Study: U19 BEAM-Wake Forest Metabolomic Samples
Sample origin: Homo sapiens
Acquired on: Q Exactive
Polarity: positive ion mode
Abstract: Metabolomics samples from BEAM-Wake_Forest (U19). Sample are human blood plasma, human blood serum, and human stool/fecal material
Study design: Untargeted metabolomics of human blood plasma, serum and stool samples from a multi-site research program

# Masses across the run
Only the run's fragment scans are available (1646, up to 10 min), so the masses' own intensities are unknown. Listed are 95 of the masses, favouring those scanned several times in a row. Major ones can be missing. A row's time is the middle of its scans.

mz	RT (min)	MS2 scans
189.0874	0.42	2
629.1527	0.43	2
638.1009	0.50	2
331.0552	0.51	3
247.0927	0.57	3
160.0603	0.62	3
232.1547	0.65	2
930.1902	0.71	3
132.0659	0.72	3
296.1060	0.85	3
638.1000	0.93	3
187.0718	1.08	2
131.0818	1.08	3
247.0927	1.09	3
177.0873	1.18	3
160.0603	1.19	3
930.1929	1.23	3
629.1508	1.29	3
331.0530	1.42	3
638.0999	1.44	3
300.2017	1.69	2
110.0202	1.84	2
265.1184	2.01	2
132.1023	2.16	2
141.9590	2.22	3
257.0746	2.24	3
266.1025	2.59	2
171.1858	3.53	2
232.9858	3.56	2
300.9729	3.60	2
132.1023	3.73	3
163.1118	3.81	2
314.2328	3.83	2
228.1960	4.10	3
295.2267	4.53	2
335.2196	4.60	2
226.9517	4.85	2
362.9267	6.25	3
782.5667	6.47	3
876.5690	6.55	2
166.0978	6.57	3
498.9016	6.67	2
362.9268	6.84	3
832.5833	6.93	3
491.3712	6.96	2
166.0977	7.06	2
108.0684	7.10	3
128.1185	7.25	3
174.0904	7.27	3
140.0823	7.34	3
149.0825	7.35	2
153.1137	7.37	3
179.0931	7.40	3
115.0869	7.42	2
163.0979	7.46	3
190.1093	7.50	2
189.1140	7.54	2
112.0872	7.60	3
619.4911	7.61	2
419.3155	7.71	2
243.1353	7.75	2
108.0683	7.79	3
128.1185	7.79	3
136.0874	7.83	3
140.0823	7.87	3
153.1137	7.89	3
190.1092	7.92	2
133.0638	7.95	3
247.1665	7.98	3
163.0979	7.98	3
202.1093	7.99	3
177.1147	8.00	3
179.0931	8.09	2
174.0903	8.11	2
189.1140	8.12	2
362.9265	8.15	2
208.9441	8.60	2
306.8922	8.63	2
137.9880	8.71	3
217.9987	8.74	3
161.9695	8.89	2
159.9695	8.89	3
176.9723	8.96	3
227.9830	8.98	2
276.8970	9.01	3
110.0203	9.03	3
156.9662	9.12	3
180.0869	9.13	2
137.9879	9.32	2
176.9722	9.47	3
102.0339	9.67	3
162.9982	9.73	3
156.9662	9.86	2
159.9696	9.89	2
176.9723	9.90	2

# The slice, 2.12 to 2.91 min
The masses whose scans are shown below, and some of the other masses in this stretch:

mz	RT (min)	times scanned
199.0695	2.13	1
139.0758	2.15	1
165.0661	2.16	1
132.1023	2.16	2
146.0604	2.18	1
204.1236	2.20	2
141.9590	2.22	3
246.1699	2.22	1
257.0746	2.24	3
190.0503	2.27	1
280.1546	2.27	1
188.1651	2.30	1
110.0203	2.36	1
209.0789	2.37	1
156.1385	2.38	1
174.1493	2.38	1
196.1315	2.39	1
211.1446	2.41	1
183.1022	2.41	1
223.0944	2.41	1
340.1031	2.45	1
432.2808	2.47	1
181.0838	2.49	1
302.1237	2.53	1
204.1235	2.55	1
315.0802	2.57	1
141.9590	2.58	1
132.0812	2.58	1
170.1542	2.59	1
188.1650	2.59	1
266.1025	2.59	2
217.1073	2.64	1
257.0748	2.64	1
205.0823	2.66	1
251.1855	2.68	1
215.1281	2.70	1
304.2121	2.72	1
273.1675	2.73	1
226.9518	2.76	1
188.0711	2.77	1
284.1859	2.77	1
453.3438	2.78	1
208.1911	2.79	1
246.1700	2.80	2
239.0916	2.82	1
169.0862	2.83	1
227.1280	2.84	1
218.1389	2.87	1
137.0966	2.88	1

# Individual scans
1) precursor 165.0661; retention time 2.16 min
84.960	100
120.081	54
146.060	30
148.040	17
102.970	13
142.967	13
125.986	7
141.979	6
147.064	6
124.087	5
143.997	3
Precursor loses NH3 to 148.040.

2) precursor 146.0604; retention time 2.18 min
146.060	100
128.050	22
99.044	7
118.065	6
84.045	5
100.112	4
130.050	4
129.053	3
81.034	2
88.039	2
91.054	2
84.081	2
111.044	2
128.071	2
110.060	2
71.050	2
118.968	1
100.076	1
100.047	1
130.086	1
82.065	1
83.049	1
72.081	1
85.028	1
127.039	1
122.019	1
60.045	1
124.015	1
Best ion formula, uncertain: C9H8NO+.
Annotated peaks:
81.034: C5H5O+
91.054: C7H7+
118.065: C8H8N+
128.050: C9H6N+
146.060: C9H8NO+ (precursor)

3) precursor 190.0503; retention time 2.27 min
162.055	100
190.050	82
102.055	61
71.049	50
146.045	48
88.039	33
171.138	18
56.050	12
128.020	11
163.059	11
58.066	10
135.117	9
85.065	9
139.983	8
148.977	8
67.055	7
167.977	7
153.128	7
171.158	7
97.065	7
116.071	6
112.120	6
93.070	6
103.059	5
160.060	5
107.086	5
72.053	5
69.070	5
The ion is C10H8NO3+. A better scan would help confirm this.

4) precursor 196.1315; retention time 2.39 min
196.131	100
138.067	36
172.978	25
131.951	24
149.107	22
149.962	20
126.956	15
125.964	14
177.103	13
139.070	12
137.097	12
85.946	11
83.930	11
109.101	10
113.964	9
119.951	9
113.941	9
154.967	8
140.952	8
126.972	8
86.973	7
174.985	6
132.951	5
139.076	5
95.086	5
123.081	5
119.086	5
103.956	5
Best ion formula, uncertain: C9H19NNaO2+. Another ion of the same compound would help confirm this.

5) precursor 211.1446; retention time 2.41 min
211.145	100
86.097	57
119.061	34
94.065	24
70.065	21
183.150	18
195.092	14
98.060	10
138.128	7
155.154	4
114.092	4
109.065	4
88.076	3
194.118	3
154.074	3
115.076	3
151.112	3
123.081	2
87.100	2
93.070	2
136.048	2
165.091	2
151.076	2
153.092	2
Tentatively Cyclo(proline-leucine), CC(C)CC1NC(=O)C2CCCN2C1=O or a related isomer (C11H18N2O2, [M+H]+).
Annotated peaks:
70.065: C4H8N+
86.097: C5H12N+
88.076: C4H10NO+
94.065: C6H8N+
98.060: C5H8NO+
109.065: C7H9O+
114.092: C6H12NO+
115.076: C6H11O2+
123.081: C8H11O+
138.128: C9H16N+
151.112: C10H15O+
155.154: C9H19N2+
183.150: C10H19N2O+
194.118: C11H16NO2+
211.145: C11H19N2O2+ (precursor)

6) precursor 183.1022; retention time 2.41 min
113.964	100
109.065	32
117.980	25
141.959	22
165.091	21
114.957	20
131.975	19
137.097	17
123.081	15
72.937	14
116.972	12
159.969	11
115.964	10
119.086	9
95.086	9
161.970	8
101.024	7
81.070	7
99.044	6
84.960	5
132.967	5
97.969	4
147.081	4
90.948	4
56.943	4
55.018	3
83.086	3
Best ion formula, uncertain: C10H15O3+. A better scan would help confirm this. Some main peaks are unassigned, so the spectrum may be mixed.

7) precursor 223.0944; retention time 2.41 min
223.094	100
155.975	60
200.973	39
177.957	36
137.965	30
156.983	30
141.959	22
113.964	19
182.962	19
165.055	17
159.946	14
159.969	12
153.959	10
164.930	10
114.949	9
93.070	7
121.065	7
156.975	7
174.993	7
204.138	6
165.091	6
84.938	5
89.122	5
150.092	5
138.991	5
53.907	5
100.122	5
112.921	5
Likely inorganic or metal-containing ion.

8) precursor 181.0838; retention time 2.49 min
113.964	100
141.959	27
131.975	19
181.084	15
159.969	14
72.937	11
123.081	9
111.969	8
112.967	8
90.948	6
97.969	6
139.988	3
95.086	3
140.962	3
Likely inorganic or metal-containing ion.

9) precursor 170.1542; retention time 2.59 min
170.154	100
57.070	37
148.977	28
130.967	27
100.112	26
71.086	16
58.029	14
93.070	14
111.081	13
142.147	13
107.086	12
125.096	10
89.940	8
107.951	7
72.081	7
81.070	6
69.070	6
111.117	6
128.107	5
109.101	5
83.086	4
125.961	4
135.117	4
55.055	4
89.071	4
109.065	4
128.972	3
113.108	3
Best ion formula, uncertain: C10H20NO+.
Annotated peaks:
55.055: C4H7+
57.070: C4H9+
58.029: C2H4NO+
69.070: C5H9+
71.086: C5H11+
72.081: C4H10N+
81.070: C6H9+
83.086: C6H11+
93.070: C7H9+
100.112: C6H14N+
107.086: C8H11+
109.101: C8H13+
111.081: C7H11O+
111.117: C8H15+
125.096: C8H13O+
128.107: C7H14NO+
135.117: C10H15+
170.154: C10H20NO+ (precursor)

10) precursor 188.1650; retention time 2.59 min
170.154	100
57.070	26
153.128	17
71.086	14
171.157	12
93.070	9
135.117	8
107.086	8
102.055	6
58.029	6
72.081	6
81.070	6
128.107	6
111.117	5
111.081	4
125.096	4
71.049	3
The ion is C10H22NO2+.
Annotated peaks:
57.070: C4H9+
71.086: C5H11+
81.070: C6H9+
93.070: C7H9+
107.086: C8H11+
111.081: C7H11O+
111.117: C8H15+
135.117: C10H15+
153.128: C10H17O+
170.154: C10H20NO+

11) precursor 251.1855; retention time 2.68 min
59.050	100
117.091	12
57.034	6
Tentatively Tetrapropylene glycol, CC(O)COC(C)COC(C)COC(C)CO (C12H26O5, [M+H]+).
Possible structures for C12H26O5 [M+H]+ (probability):
Tetrapropylene glycol, CC(O)COC(C)COC(C)COC(C)CO (0.53)
CC(O)COCC(C)OC(C)COCC(C)O (0.07)
1-[2-[2-(2-hydroxypropoxy)propoxy]propoxy]propan-2-ol, CC(O)COCC(C)OCC(C)OCC(C)O (0.06)
3-[3-[3-(3-hydroxypropoxy)propoxy]propoxy]propan-1-ol, OCCCOCCCOCCCOCCCO (0.04)
none of these (0.30)
Annotated peaks:
57.034: C3H5O+
59.050: C3H7O+
117.091: C6H13O2+

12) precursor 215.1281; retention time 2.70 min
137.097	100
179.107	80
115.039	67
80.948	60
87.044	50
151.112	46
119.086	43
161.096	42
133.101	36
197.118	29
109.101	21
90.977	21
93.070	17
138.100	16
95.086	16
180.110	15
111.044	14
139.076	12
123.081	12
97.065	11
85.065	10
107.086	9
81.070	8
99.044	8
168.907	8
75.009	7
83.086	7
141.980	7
The ion is C11H19O4+.
Annotated peaks:
75.009: C2H3O3+
81.070: C6H9+
83.086: C6H11+
85.065: C5H9O+
87.044: C4H7O2+
93.070: C7H9+
95.086: C7H11+
97.065: C6H9O+
99.044: C5H7O2+
107.086: C8H11+
109.101: C8H13+
111.044: C6H7O2+
115.039: C5H7O3+
119.086: C9H11+
123.081: C8H11O+
133.101: C10H13+
137.097: C9H13O+
139.076: C8H11O2+
151.112: C10H15O+
161.096: C11H13O+
179.107: C11H15O2+
197.118: C11H17O3+

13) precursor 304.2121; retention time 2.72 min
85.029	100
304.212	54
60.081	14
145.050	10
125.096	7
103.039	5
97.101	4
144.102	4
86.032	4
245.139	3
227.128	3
[M+H]+ of CAR 8:0;O, C15H29NO5 (rule-based lipid annotation).
Annotated peaks:
60.081: C3H10N+
85.029: C4H5O2+
97.101: C7H13+
103.039: C4H7O3+
125.096: C8H13O+
144.102: C7H14NO2+
145.050: C6H9O4+
304.212: C15H30NO5+ (precursor)

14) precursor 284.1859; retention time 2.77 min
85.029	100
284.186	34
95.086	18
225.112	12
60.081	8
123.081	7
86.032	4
Lipid: CAR 8:2 (C15H25NO4, [M+H]+).
Annotated peaks:
60.081: C3H10N+
85.029: C4H5O2+
95.086: C7H11+
123.081: C8H11O+
225.112: C12H17O4+
284.186: C15H26NO4+ (precursor)

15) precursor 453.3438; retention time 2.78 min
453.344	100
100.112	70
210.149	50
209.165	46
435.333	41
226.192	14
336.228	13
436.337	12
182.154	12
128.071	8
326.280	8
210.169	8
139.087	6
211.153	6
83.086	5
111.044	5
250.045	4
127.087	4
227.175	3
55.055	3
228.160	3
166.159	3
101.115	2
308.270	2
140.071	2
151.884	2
The ion is C24H45N4O4+.
Annotated peaks:
55.055: C4H7+
83.086: C6H11+
100.112: C6H14N+
111.044: C6H7O2+
127.087: C6H11N2O+
128.071: C6H10NO2+
139.087: C7H11N2O+
182.154: C11H20NO+
209.165: C12H21N2O+
210.149: C12H20NO2+
226.192: C12H24N3O+
227.175: C12H23N2O2+
228.160: C12H22NO3+
326.280: C18H36N3O2+
336.228: C18H30N3O3+
435.333: C24H43N4O3+
453.344: C24H45N4O4+ (precursor)

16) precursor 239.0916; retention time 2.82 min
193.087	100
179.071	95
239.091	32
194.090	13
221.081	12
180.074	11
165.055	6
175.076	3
Ion C12H15O5+, likely [M+H]+ of C12H14O5; structure open.
Possible structures for C12H14O5 [M+H]+ (probability):
3-carboxy-4-methyl-5-propylene-2-furanpropanoic acid, CC=Cc1oc(CCC(=O)O)c(C(=O)O)c1C (0.40)
3,4-dimethyl-5-carboxyethyl-2-furanacrylic acid, Cc1c(C=CC(=O)O)oc(CCC(=O)O)c1C (0.05)
none of these (0.55)
Annotated peaks:
165.055: C9H9O3+
179.071: C10H11O3+
193.087: C11H13O3+
221.081: C12H13O4+
239.091: C12H15O5+ (precursor)

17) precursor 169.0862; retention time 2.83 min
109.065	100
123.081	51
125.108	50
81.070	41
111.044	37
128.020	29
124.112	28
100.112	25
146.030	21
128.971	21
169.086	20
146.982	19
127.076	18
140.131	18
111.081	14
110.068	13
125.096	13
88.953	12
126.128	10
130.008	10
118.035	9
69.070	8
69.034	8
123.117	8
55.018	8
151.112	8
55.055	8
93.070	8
Ion C9H13O3+, likely [M+H]+ of C9H12O3; structure open.
Possible structures for C9H12O3 [M+H]+ (probability):
3,5-dimethyl-5-(2-oxopropyl)furan-2-one, CC(=O)CC1(C)C=C(C)C(=O)O1 (0.10)
3-methyl-2-(3-oxobutyl)-2H-furan-5-one, CC(=O)CCC1OC(=O)C=C1C (0.09)
CC(=O)CCC1=C(C)COC1=O (in silico) (0.06)
none of these (0.75)
Annotated peaks:
55.018: C3H3O+
55.055: C4H7+
69.034: C4H5O+
69.070: C5H9+
81.070: C6H9+
93.070: C7H9+
109.065: C7H9O+
111.044: C6H7O2+
111.081: C7H11O+
123.081: C8H11O+
125.096: C8H13O+
127.076: C7H11O2+
169.086: C9H13O3+ (precursor)

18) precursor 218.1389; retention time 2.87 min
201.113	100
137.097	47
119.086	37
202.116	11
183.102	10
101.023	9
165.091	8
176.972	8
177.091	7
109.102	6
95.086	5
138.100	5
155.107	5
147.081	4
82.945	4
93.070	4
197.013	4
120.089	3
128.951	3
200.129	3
The ion is C10H20NO4+.
Annotated peaks:
95.086: C7H11+
101.023: C4H5O3+
109.102: C8H13+
119.086: C9H11+
137.097: C9H13O+
147.081: C10H11O+
155.107: C9H15O2+
165.091: C10H13O2+
183.102: C10H15O3+
201.113: C10H17O4+

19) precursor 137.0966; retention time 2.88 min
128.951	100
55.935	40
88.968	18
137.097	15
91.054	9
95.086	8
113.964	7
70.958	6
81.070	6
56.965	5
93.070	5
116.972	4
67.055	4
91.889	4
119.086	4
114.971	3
Ion C9H13O+, likely [M+H]+ of C9H12O; structure open. Some main peaks are unassigned, so the spectrum may be mixed.

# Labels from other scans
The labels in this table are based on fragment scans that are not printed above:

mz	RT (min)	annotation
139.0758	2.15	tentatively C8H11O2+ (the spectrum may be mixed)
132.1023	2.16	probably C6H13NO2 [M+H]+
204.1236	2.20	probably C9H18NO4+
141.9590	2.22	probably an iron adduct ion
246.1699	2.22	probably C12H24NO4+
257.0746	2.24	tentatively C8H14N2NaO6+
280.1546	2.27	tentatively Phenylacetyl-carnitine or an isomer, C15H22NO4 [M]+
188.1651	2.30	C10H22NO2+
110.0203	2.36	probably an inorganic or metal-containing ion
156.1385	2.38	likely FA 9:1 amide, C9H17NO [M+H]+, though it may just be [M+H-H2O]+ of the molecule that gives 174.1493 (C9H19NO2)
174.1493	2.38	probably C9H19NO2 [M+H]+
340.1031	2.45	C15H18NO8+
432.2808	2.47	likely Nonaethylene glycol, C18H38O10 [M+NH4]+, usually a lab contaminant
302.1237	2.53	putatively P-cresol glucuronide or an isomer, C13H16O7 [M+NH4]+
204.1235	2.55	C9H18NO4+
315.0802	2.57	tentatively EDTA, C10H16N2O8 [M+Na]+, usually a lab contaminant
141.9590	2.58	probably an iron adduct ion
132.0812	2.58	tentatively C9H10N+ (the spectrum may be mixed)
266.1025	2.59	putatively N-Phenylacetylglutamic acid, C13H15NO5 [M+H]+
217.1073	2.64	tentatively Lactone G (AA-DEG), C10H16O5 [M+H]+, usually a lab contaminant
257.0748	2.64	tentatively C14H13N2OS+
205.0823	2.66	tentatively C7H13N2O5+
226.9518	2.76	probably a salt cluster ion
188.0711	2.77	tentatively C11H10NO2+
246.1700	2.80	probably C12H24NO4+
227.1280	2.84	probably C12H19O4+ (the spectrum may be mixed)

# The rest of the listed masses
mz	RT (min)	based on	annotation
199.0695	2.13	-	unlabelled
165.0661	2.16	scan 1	unlabelled
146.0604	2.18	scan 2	tentatively C9H8NO+
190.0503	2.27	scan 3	probably C10H8NO3+
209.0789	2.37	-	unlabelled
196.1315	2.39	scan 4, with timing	probably [M+Na]+ of the molecule that gives 174.1493 (C9H19NO2)
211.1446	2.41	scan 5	tentatively Cyclo(proline-leucine) or an isomer, C11H18N2O2 [M+H]+
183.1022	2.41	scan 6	tentatively C10H15O3+ (the spectrum may be mixed)
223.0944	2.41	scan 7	probably an inorganic or metal-containing ion
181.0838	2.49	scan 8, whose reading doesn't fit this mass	unlabelled
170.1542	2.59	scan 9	tentatively C10H20NO+
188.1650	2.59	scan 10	C10H22NO2+
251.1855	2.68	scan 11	tentatively Tetrapropylene glycol, C12H26O5 [M+H]+, usually a lab contaminant
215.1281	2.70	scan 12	C11H19O4+
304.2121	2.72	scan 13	CAR 8:0;O, C15H29NO5 [M+H]+
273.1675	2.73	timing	probably [M+Na]+ of the molecule that gives 251.1855 (tentatively Tetrapropylene glycol), usually a lab contaminant
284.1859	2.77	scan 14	CAR 8:2, C15H25NO4 [M+H]+
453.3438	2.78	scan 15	C24H45N4O4+
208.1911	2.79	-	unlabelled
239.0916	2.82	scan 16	probably C12H14O5 [M+H]+
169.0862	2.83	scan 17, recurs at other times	probably C9H12O3 [M+H]+ (perhaps background, or a peak's tail)
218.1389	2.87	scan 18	C10H20NO4+
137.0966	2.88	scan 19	probably C9H12O [M+H]+ (the spectrum may be mixed)

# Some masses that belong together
- At 2.38 min, 2 masses probably come from one molecule, C9H19NO2: 174.1493 [M+H]+ and 196.1315 [M+Na]+.
- At 2.68 min, 2 masses probably come from one molecule, tentatively Tetrapropylene glycol (C12H26O5), usually a lab contaminant: 251.1855 [M+H]+ and 273.1675 [M+Na]+.